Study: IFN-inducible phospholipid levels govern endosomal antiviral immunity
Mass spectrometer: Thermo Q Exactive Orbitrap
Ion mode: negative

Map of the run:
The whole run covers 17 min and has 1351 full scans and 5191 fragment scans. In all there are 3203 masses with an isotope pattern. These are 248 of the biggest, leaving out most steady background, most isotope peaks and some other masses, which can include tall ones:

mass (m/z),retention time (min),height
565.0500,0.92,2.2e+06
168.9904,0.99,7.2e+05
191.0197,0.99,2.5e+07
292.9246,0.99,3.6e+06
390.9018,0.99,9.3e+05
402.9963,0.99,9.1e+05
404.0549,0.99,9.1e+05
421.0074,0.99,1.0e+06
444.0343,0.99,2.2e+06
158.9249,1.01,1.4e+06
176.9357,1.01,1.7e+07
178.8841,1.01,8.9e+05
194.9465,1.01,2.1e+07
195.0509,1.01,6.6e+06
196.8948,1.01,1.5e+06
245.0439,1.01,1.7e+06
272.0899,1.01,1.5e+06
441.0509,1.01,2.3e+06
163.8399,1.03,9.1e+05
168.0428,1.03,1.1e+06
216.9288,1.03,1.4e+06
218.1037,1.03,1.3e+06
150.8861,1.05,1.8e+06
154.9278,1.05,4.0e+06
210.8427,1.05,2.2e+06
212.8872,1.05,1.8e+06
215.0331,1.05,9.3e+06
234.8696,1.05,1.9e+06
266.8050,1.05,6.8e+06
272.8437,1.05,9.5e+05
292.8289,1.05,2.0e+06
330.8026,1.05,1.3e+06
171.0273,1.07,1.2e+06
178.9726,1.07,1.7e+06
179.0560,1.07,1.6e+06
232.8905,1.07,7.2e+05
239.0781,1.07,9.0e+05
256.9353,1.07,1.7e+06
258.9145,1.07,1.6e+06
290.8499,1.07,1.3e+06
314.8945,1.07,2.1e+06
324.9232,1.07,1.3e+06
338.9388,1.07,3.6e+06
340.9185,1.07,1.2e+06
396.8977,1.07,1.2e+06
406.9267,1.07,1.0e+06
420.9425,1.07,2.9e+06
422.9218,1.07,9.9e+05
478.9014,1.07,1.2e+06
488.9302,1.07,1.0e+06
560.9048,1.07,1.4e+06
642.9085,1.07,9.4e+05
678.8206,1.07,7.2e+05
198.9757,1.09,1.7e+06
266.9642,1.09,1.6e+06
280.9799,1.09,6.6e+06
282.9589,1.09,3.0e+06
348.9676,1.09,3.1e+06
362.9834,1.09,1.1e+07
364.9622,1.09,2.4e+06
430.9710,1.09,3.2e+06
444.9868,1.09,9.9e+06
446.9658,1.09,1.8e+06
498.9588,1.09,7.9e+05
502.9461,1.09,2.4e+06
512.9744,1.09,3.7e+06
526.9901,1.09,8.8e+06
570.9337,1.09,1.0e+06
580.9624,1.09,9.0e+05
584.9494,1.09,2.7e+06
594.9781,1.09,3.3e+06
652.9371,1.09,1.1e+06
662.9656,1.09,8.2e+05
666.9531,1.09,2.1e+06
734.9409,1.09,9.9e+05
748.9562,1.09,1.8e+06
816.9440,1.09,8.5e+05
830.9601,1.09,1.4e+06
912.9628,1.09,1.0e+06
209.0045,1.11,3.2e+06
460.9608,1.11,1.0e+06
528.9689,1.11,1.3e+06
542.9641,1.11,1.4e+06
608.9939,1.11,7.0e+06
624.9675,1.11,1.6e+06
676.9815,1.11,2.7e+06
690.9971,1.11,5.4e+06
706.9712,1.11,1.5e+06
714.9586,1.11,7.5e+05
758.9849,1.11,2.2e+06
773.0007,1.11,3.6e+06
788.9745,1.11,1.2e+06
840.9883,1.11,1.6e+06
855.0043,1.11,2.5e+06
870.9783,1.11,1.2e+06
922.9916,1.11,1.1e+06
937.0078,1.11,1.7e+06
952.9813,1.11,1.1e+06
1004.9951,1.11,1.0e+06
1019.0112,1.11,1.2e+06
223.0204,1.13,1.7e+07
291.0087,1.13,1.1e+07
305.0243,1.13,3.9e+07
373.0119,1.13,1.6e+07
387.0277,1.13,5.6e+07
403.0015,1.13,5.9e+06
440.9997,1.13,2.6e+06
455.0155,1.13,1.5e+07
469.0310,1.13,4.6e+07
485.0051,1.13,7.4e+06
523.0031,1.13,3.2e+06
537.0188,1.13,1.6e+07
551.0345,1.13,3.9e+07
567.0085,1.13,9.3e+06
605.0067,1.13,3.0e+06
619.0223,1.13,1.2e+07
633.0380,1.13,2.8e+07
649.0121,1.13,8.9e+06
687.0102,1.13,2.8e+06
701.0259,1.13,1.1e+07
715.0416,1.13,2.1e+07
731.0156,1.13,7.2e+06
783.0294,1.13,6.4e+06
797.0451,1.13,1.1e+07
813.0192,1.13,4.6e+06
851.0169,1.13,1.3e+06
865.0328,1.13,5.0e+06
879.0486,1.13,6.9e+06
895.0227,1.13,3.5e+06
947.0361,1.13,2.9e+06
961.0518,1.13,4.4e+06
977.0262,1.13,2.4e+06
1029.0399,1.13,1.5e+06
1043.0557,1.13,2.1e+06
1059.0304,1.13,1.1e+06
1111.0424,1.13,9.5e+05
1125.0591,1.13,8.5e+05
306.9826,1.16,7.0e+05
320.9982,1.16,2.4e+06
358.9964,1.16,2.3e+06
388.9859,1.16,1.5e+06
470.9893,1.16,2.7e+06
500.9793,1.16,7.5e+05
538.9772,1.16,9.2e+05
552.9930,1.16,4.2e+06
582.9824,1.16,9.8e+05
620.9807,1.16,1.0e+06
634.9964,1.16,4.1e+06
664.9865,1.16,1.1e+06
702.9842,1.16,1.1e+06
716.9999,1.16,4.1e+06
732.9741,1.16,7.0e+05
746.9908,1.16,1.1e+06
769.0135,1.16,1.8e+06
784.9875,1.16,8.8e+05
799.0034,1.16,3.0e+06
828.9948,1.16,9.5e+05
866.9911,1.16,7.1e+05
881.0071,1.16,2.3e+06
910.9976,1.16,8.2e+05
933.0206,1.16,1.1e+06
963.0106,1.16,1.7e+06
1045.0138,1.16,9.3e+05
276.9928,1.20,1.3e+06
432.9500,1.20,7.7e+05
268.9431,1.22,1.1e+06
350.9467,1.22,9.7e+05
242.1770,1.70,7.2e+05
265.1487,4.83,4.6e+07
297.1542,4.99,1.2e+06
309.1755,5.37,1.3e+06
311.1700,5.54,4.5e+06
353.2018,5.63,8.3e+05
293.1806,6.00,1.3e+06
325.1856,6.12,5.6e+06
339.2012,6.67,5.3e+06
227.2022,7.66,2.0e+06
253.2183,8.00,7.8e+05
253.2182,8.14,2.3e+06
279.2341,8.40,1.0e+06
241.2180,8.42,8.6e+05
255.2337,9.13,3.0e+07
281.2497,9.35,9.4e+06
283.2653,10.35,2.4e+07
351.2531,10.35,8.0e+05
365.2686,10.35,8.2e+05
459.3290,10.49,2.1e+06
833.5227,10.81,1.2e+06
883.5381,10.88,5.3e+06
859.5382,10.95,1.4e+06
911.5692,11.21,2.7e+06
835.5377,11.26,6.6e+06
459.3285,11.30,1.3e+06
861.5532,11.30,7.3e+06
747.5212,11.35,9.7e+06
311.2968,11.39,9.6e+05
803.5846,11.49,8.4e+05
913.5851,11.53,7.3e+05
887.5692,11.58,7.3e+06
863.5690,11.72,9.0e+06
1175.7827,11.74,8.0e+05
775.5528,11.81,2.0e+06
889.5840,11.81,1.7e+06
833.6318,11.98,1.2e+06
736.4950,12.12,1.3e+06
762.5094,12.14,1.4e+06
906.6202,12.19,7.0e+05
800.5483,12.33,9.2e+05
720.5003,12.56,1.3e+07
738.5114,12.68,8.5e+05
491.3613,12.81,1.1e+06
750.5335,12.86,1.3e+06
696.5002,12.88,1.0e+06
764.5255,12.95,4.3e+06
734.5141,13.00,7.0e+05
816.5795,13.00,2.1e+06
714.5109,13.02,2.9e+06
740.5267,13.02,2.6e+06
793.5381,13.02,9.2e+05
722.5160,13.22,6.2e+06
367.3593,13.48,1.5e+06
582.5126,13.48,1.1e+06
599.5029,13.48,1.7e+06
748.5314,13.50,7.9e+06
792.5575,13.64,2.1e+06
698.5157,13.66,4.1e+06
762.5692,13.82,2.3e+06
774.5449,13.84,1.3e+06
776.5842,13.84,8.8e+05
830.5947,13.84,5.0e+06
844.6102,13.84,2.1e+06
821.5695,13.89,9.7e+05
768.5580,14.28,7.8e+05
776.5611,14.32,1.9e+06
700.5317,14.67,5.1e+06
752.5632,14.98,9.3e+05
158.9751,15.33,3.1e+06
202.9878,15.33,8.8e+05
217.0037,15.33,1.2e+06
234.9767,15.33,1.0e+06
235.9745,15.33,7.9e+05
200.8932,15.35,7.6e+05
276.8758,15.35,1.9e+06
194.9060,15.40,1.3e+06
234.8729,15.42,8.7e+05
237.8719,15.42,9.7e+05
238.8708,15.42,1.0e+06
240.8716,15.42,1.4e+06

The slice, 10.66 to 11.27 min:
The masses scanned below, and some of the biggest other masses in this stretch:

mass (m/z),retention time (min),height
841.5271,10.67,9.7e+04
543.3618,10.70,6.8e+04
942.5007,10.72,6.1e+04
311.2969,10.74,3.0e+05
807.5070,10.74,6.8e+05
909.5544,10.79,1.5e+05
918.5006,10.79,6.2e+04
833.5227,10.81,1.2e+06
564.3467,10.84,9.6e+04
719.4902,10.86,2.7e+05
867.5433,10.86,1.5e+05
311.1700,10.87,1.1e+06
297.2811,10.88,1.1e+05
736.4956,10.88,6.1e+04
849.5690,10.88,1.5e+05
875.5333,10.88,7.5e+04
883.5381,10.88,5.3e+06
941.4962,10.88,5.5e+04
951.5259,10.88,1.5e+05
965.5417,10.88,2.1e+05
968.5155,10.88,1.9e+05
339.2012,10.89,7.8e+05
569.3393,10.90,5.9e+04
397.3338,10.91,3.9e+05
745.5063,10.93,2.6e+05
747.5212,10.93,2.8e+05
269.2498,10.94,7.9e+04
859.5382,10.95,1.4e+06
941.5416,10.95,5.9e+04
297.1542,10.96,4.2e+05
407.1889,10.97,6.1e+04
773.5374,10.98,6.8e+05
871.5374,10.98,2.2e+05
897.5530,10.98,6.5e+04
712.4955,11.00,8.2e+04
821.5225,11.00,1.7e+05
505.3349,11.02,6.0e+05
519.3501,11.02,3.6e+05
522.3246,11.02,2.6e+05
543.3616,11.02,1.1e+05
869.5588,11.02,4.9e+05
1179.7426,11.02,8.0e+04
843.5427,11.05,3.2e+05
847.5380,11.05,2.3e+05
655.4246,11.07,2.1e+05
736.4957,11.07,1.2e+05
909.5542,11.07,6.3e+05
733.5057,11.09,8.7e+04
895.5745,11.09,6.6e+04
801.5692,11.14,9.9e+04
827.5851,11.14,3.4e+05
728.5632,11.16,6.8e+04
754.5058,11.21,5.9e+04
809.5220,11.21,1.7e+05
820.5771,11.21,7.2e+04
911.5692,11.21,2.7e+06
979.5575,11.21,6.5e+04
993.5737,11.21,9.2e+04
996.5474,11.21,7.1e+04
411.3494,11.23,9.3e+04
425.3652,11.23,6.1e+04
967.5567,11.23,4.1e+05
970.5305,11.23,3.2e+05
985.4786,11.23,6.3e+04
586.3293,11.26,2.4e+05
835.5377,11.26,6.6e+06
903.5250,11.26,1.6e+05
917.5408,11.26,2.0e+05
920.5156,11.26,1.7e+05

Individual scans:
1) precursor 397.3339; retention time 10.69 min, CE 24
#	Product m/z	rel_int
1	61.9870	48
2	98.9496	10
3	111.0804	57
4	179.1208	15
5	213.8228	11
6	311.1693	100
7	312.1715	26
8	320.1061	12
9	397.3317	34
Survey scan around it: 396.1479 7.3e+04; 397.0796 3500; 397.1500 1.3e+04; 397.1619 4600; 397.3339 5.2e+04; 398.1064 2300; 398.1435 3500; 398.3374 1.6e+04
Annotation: The ion is C24H45O4-. A better scan would help confirm this. Much of the strong signal is not assigned to this ion.

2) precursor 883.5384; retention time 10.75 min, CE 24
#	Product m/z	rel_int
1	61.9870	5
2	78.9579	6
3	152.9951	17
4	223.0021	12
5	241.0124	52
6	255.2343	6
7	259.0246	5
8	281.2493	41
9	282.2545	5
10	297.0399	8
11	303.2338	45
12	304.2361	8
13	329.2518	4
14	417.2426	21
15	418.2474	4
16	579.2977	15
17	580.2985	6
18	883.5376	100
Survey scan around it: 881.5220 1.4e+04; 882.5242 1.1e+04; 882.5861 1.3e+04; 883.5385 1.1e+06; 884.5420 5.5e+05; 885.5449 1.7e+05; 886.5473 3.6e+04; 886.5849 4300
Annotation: Lipid: PI 18:1_20:4 (C47H81O13P, [M-H]-).
Annotated peaks:
  223.0021 = C6H8O7P-
  241.0124 = C6H10O8P-
  255.2343 = C16H31O2-
  259.0246 = C13H7O6-
  281.2493 = C18H33O2-
  303.2338 = C20H31O2-
  417.2426 = C21H38O6P-
  883.5376 = C47H80O13P- precursor

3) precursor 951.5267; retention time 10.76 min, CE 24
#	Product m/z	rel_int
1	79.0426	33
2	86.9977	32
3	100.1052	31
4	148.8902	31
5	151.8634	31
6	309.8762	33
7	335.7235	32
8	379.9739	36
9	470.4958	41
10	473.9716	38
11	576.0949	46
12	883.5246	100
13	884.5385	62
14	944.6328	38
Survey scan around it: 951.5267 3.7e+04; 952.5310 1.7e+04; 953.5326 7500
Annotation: Comes out with scan 2, and the two masses fit one molecule, C47H81O13P, as [M-H]- there and [M-H+HCOONa]- here. That would make the ion C48H81NaO15P-.

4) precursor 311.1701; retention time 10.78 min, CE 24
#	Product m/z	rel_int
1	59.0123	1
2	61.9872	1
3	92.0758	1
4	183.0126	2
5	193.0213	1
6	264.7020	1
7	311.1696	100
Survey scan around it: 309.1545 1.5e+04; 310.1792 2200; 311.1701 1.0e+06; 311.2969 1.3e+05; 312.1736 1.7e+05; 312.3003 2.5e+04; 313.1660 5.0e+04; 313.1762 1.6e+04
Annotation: The ion is C17H27O3S-. A better scan would help confirm this.

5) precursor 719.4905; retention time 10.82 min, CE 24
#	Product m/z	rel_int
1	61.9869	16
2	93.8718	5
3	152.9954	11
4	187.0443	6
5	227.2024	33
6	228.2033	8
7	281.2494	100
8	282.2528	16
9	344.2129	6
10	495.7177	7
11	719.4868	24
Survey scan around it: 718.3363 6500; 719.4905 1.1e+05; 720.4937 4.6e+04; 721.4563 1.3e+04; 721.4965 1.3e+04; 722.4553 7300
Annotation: The fragments point to phosphatidylglycerol (or its isomer BMP): PG 14:0_18:1, C38H73O10P, [M-H]-.
Annotated peaks:
  152.9954 = C3H6O5P-
  227.2024 = C14H27O2-
  281.2494 = C18H33O2-
  719.4868 = C38H72O10P- precursor

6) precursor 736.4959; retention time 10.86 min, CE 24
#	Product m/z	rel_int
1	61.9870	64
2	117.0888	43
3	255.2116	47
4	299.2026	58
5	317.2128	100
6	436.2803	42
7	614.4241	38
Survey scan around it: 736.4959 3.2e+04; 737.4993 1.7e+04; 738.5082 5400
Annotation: The ion is C41H71NO8P-. Likely class: Glycerophospholipids.
Annotated peaks:
  255.2116 = C19H27-
  299.2026 = C20H27O2-
  317.2128 = C20H29O3-
  614.4241 = C40H56NO4-

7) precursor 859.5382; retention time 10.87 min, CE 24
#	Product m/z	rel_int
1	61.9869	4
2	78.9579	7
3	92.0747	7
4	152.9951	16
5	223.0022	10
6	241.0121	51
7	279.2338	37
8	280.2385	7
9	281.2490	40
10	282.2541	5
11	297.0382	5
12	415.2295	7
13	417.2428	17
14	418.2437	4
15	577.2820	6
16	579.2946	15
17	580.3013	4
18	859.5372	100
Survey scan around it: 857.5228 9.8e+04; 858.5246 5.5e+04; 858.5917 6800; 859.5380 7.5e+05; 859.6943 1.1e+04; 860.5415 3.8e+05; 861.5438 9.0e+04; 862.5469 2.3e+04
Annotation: Level 3: PI 18:1_18:2 | C45H81O13P | [M-H]-.
Annotated peaks:
  223.0022 = C6H8O7P-
  241.0121 = C6H10O8P-
  279.2338 = C18H31O2-
  281.2490 = C18H33O2-
  297.0382 = C9H14O9P-
  415.2295 = C28H31O3-
  417.2428 = C21H38O6P-
  579.2946 = C27H48O11P-
  859.5372 = C45H80O13P- precursor

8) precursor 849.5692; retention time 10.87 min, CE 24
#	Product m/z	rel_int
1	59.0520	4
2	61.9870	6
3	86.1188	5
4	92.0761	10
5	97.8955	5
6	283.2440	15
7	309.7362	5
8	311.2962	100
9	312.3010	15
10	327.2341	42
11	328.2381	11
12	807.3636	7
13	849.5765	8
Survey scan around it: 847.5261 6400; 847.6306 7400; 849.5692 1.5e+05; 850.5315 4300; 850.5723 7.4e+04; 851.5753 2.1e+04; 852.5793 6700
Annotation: Likely formula C48H83O10P ([M-H]-, ion C48H82O10P-). Likely class: Glycerophospholipids.
Annotated peaks:
  283.2440 = C21H31-
  311.2962 = C20H39O2-
  327.2341 = C22H31O2-
  849.5765 = C48H82O10P- precursor

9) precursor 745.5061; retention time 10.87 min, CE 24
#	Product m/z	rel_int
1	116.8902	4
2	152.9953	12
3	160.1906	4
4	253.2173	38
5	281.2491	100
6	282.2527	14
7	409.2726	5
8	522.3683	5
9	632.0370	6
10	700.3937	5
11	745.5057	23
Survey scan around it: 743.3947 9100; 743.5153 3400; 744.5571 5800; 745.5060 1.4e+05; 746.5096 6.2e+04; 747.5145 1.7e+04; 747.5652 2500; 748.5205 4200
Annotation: phosphatidylglycerol (or its isomer BMP); PG 16:1_18:1; C40H75O10P; [M-H]-.
Annotated peaks:
  152.9953 = C3H6O5P-
  253.2173 = C16H29O2-
  281.2491 = C18H33O2-
  409.2726 = C20H42O6P-
  745.5057 = C40H74O10P- precursor

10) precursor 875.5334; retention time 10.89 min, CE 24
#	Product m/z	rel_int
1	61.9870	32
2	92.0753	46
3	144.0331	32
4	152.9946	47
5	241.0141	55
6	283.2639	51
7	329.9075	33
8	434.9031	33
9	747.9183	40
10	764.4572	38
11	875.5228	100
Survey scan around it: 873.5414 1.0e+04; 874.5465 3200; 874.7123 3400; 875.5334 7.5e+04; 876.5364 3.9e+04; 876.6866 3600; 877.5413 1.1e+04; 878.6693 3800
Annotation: Best ion formula, uncertain: C45H80O14P-. A better scan would help confirm this.

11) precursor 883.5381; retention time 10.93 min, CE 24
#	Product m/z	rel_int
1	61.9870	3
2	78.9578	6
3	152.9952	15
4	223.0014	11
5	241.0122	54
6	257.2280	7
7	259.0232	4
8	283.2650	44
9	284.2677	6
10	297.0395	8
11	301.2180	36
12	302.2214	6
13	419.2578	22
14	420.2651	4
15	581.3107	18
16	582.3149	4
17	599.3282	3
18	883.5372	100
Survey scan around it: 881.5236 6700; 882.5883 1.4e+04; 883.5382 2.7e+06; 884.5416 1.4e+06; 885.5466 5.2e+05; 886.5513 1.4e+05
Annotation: phosphatidylinositol; PI 18:0_20:5; C47H81O13P; [M-H]-.
Annotated peaks:
  152.9952 = C3H6O5P-
  223.0014 = C6H8O7P-
  241.0122 = C6H10O8P-
  257.2280 = C19H29-
  259.0232 = C6H12O9P-
  283.2650 = C18H35O2-
  297.0395 = C9H14O9P-
  301.2180 = C20H29O2-
  419.2578 = C21H40O6P-
  581.3107 = C27H50O11P-
  883.5372 = C47H80O13P- precursor

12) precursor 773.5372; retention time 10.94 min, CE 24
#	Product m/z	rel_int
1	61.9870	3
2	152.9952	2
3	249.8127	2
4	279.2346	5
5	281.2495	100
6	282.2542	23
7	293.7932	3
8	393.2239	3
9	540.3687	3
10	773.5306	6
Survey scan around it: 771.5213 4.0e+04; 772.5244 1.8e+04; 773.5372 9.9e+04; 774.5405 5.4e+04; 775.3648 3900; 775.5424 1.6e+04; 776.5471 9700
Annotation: phosphatidylglycerol (or its isomer BMP); PG 18:1_18:1; C42H79O10P; [M-H]-.
Annotated peaks:
  281.2495 = C18H33O2-
  773.5306 = C42H78O10P- precursor

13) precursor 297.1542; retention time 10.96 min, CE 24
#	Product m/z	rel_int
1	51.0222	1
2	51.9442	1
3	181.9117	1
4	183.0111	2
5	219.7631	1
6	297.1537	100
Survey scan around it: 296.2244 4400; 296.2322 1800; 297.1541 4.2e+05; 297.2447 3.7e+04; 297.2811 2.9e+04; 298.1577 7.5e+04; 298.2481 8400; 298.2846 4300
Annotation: The ion is C16H25O3S-. A better scan would help confirm this.

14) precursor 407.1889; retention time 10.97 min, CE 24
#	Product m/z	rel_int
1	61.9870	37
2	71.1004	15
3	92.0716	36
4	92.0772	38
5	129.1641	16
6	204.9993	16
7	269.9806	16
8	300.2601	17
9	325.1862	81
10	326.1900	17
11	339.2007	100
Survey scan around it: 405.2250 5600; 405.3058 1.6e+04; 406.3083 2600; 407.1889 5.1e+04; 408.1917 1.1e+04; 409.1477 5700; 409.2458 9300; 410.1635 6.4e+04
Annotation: Best ion formula, uncertain: C20H32NaO5S-. This ion alone may not settle the call.

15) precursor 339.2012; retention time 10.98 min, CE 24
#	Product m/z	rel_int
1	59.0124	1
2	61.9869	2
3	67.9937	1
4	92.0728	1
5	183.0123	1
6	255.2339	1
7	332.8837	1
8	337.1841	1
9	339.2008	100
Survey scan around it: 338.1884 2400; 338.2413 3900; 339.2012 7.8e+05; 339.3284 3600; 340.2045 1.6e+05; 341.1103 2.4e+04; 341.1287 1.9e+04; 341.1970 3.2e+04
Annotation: Best ion formula, uncertain: C19H31O3S-.

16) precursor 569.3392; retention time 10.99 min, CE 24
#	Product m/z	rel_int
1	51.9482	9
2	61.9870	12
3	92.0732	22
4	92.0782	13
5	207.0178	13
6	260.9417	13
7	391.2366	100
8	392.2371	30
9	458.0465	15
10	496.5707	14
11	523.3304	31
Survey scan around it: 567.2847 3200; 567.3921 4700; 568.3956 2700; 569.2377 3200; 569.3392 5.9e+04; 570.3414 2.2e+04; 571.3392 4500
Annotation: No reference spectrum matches. Candidate ion formulas, none certain: C29H50N2O7P-, score 0.20.

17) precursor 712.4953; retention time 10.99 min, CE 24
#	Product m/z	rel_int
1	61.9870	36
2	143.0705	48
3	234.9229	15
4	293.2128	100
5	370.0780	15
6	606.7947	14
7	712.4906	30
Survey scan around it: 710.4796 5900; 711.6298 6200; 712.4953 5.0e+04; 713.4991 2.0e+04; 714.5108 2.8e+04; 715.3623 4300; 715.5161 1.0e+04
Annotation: Best ion formula, uncertain: C39H71NO8P-.

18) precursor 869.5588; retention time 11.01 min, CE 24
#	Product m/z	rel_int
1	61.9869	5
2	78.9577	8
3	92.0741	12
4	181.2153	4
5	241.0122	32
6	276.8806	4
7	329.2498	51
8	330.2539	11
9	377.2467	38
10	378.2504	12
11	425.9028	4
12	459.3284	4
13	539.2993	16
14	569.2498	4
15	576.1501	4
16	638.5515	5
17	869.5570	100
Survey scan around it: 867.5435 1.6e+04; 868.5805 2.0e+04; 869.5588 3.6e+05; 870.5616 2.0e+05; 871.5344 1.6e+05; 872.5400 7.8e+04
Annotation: Likely formula C47H83O12P ([M-H]-, ion C47H82O12P-).
Annotated peaks:
  241.0122 = C6H10O8P-
  329.2498 = C22H33O2-
  377.2467 = C19H38O5P-
  459.3284 = C32H43O2-
  539.2993 = C25H48O10P-
  869.5570 = C47H82O12P- precursor

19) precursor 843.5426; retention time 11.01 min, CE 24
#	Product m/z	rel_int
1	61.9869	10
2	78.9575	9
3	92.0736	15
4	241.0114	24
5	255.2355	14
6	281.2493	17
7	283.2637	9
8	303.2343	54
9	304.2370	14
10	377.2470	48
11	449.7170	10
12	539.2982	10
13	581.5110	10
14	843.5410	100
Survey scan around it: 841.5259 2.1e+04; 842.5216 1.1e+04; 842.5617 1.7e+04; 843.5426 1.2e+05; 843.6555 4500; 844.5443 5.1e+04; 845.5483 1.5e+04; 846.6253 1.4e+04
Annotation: The ion is C45H80O12P-. Likely class: Glycerophospholipids.
Annotated peaks:
  241.0114 = C6H10O8P-
  281.2493 = C18H33O2-
  303.2343 = C20H31O2-
  377.2470 = C19H38O5P-
  581.5110 = C43H65-
  843.5410 = C45H80O12P- precursor

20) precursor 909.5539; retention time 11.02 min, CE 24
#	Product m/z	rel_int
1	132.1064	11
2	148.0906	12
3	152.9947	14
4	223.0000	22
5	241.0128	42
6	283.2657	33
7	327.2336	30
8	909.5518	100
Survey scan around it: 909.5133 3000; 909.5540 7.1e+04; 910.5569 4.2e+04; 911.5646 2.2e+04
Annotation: phosphatidylinositol; PI 18:0_22:6; C49H83O13P; [M-H]-.
Annotated peaks:
  148.0906 = C10H12O-•
  241.0128 = C6H10O8P-
  283.2657 = C18H35O2-
  327.2336 = C22H31O2-
  909.5518 = C49H82O13P- precursor

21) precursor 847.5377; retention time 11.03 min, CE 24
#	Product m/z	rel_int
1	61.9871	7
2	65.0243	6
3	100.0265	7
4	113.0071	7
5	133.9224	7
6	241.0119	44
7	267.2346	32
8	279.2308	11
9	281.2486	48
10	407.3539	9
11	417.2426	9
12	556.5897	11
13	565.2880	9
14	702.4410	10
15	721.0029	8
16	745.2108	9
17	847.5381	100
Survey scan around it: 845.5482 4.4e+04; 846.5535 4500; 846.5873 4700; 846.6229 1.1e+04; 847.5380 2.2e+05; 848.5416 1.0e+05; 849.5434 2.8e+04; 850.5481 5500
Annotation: Fragments are those of a phosphatidylinositol. Mass fits PI 17:1_18:1, C44H81O13P, as [M-H]-. Chain lengths come from the fragments; sn-positions and double-bond positions are open.
Annotated peaks:
  65.0243 = CH5O3-
  241.0119 = C6H10O8P-
  281.2486 = C18H33O2-
  407.3539 = C26H47O3-
  417.2426 = C21H38O6P-
  847.5381 = C44H80O13P- precursor

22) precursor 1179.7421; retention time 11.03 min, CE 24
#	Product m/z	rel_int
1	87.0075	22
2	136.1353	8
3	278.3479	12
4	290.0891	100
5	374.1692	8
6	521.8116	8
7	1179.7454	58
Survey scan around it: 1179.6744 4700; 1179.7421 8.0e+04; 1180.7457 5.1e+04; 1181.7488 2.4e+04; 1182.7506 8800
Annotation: Likely formula C59H108N2O21 ([M-H]-, ion C59H107N2O21-). Likely class: Sphingolipids.
Annotated peaks:
  290.0891 = C11H16NO8-
  1179.7454 = C59H107N2O21- precursor
Chance of each structure for C59H108N2O21 [M-H]-:
  GM3 d18:1/18:0, CCCCCCCCCCCCCC=CC(O)C(COC1OC(CO)C(OC2OC(CO)C(O)C(OC3(C(=O)O)CC(O)C(NC(C)=O)C(C(O)C(O)CO)O3)C2O)C(O)C1O)NC(=O)CCCCCCCCCCCCCCCCC (0.43)
  GM3 d20:1/16:0, CCCCCCCCCCCCCCCC=CC(O)C(COC1OC(CO)C(OC2OC(CO)C(O)C(OC3(C(=O)O)CC(O)C(NC(C)=O)C(C(O)C(O)CO)O3)C2O)C(O)C1O)NC(=O)CCCCCCCCCCCCCCC (0.07)
  CCCCCCCCCCCCCC=CC(O)C(COC1OC(CO)C(OC2OC(CO)C(O)C(OC3C(C(=O)O)OC(C(O)C(O)CO)C(NC(C)=O)C3O)C2O)C(O)C1O)NC(=O)CCCCCCCCCCCCCCCCC (0.05)
  GM3 d18:0/18:1, CCCCCCC=CCCCCCCCCCC(=O)NC(COC1OC(CO)C(OC2OC(CO)C(O)C(OC3(C(=O)O)CC(O)C(NC(C)=O)C(C(O)C(O)CO)O3)C2O)C(O)C1O)C(O)CCCCCCCCCCCCCCC (0.05)
  none of these (0.40)

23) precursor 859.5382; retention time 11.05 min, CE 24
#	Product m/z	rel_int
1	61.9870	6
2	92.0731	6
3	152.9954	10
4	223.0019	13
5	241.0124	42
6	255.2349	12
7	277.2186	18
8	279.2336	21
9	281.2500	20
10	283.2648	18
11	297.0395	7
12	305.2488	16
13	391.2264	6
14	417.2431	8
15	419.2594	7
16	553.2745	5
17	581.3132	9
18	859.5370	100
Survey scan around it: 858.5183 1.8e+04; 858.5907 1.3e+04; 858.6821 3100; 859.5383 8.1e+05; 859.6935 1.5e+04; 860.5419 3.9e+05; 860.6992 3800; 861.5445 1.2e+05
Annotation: Fragments are those of a phosphatidylinositol. Mass fits PI 36:3, C45H81O13P, as [M-H]-.
Annotated peaks:
  152.9954 = C3H6O5P-
  223.0019 = C6H8O7P-
  241.0124 = C6H10O8P-
  277.2186 = C18H29O2-
  279.2336 = C18H31O2-
  281.2500 = C18H33O2-
  283.2648 = C18H35O2-
  297.0395 = C9H14O9P-
  305.2488 = C20H33O2-
  391.2264 = C19H36O6P-
  417.2431 = C21H38O6P-
  419.2594 = C28H35O3-
  859.5370 = C45H80O13P- precursor

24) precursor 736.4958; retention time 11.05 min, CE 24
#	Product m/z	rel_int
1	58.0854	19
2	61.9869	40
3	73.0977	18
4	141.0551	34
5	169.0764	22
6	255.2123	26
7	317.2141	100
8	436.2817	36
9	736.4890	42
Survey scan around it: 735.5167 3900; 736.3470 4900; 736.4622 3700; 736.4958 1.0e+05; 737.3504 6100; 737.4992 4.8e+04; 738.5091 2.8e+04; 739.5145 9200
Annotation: Best ion formula, uncertain: C41H71NO8P-. Likely class: Glycerophospholipids.
Annotated peaks:
  141.0551 = C7H9O3-
  255.2123 = C19H27-
  736.4890 = C41H71NO8P- precursor

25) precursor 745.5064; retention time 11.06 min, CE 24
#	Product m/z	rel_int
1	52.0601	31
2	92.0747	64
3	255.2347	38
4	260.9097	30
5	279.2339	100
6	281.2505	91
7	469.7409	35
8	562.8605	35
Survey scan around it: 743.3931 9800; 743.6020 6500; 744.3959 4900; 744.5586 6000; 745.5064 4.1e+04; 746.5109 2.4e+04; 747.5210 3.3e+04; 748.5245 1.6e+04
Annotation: Likely formula C40H75O10P ([M-H]-, ion C40H74O10P-).

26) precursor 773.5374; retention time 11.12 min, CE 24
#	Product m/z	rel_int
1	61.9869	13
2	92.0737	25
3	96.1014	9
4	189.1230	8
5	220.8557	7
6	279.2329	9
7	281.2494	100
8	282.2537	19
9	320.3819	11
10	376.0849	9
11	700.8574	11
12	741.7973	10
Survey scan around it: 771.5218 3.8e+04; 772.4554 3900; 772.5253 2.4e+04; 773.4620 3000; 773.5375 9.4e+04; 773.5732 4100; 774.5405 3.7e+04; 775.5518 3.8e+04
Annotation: Best ion formula, uncertain: C42H78O10P-.
Annotated peaks:
  279.2329 = C18H31O2-
  281.2494 = C18H33O2-

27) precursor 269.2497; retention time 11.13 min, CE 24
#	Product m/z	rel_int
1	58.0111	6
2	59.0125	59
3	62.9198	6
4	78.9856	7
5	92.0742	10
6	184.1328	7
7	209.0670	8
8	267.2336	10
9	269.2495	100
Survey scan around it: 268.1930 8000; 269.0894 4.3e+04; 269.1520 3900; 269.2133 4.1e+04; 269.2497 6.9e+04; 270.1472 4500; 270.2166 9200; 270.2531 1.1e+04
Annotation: The ion is C17H33O2-. Possibly formed in the source. The spectrum may be mixed.

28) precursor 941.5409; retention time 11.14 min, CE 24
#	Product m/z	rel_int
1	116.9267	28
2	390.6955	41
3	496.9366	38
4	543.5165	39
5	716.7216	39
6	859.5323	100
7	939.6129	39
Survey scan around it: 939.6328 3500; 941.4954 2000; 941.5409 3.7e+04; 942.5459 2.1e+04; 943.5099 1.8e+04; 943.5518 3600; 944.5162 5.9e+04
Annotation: This mass peaks at the same time as that of scan 7, and together they fit one molecule, C45H81O13P, as [M-H]- there and [M-H+CH3COONa]- here. The ion is then C47H83NaO15P-.

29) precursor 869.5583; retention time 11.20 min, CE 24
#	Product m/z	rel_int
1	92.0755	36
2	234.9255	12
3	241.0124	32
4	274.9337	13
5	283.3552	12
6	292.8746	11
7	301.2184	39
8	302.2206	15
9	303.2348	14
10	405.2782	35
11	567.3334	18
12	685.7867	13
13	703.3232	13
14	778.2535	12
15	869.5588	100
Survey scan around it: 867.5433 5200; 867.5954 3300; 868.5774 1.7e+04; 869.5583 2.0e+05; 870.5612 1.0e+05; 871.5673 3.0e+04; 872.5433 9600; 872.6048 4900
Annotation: Likely formula C47H83O12P ([M-H]-, ion C47H82O12P-). Likely class: Glycerophospholipids.
Annotated peaks:
  241.0124 = C6H10O8P-
  301.2184 = C20H29O2-
  405.2782 = C21H42O5P-
  869.5588 = C47H82O12P- precursor

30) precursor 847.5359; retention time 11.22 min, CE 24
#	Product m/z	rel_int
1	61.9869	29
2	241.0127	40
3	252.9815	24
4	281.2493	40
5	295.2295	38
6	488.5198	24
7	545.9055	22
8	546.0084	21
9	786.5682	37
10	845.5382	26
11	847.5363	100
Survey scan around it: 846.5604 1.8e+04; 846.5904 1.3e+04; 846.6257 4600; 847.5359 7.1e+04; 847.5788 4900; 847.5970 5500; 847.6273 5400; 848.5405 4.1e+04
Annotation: The ion is C44H80O13P-. A better scan would help confirm this.

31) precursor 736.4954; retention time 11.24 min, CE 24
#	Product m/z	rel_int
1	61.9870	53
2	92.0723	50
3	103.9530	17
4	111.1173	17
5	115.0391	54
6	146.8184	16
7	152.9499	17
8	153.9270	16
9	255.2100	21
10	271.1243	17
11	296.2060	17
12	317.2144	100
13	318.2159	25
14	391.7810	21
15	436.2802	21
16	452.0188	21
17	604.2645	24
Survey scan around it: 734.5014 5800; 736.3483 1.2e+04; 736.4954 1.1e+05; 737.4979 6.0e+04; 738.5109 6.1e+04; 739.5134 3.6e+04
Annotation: Best ion formula, uncertain: C41H71NO8P-.

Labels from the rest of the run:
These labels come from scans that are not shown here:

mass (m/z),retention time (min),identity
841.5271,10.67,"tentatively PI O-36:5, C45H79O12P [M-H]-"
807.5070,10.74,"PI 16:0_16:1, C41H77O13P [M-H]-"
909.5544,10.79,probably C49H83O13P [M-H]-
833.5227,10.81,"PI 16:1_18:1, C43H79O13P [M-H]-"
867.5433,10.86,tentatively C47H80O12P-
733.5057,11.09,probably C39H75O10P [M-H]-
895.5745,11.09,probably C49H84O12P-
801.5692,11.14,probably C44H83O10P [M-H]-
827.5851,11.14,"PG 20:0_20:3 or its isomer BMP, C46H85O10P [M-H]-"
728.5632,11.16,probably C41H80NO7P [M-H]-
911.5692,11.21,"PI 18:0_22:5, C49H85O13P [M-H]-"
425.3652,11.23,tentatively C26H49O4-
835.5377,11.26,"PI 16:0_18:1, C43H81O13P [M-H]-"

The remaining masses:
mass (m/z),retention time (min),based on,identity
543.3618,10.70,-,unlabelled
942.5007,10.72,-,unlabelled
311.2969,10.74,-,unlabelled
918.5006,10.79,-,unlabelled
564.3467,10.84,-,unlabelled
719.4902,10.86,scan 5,"PG 14:0_18:1 or its isomer BMP, C38H73O10P [M-H]-"
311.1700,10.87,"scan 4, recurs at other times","probably C17H27O3S- (perhaps background, or a peak's tail)"
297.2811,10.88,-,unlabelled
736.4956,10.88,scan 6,C41H71NO8P-
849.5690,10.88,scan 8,probably C48H83O10P [M-H]-
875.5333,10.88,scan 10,tentatively C45H80O14P-
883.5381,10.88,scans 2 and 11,"PI 18:1_20:4, C47H81O13P [M-H]-"
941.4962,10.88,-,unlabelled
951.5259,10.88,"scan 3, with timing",probably [M-H+HCOONa]- of the molecule that gives 883.5381 (PI 18:1_20:4)
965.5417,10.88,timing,probably [M-H+CH3COONa]- of the molecule that gives 883.5381 (PI 18:1_20:4)
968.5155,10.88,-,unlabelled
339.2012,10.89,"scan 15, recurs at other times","tentatively C19H31O3S- (perhaps background, or a peak's tail)"
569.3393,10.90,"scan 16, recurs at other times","unlabelled (perhaps background, or a peak's tail)"
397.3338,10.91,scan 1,probably C24H45O4- (the spectrum may be mixed)
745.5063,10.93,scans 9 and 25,"PG 16:1_18:1 or its isomer BMP, C40H75O10P [M-H]-"
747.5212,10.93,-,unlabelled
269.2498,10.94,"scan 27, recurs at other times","probably C17H33O2- (the spectrum may be mixed) (perhaps background, or a peak's tail)"
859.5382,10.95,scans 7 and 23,"PI 18:1_18:2, C45H81O13P [M-H]-"
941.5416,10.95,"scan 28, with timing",probably [M-H+CH3COONa]- of the molecule that gives 859.5382 (PI 18:1_18:2)
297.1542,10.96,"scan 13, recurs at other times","probably C16H25O3S- (perhaps background, or a peak's tail)"
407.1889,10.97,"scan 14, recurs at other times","tentatively C20H32NaO5S- (perhaps background, or a peak's tail)"
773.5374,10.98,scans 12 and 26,"PG 18:1_18:1 or its isomer BMP, C42H79O10P [M-H]-"
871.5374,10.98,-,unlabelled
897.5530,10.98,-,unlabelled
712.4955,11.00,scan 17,tentatively C39H71NO8P-
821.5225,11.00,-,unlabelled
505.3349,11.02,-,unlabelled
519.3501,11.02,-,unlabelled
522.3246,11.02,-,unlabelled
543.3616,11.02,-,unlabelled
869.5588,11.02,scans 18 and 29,probably C47H83O12P [M-H]-
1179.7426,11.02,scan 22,probably C59H108N2O21 [M-H]-
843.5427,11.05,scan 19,C45H80O12P-
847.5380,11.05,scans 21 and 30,"PI 17:1_18:1, C44H81O13P [M-H]-"
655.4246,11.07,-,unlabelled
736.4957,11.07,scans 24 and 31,tentatively C41H71NO8P-
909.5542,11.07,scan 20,"PI 18:0_22:6, C49H83O13P [M-H]-"
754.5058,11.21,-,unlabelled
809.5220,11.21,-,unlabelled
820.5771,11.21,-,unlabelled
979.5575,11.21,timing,probably [M-H+HCOONa]- of the molecule that gives 911.5692 (PI 18:0_22:5)
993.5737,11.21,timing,probably [M-H+CH3COONa]- of the molecule that gives 911.5692 (PI 18:0_22:5)
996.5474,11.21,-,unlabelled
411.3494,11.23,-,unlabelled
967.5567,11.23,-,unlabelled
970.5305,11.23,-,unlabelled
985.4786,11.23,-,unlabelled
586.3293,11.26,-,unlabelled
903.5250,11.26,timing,probably [M-H+HCOONa]- of the molecule that gives 835.5377 (PI 16:0_18:1)
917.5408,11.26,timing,probably [M-H+CH3COONa]- of the molecule that gives 835.5377 (PI 16:0_18:1)
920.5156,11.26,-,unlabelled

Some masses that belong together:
- At 10.88 min, 3 masses probably come from one molecule, PI 18:1_20:4 (C47H81O13P): 883.5381 [M-H]-, 951.5259 [M-H+HCOONa]- and 965.5417 [M-H+CH3COONa]-.
- At 10.95 min, 2 masses probably come from one molecule, PI 18:1_18:2 (C45H81O13P): 859.5382 [M-H]- and 941.5416 [M-H+CH3COONa]-.
- At 11.21 min, 3 masses probably come from one molecule, PI 18:0_22:5 (C49H85O13P): 911.5692 [M-H]-, 979.5575 [M-H+HCOONa]- and 993.5737 [M-H+CH3COONa]-.
- At 11.26 min, 3 masses probably come from one molecule, PI 16:0_18:1 (C43H81O13P): 835.5377 [M-H]-, 903.5250 [M-H+HCOONa]- and 917.5408 [M-H+CH3COONa]-.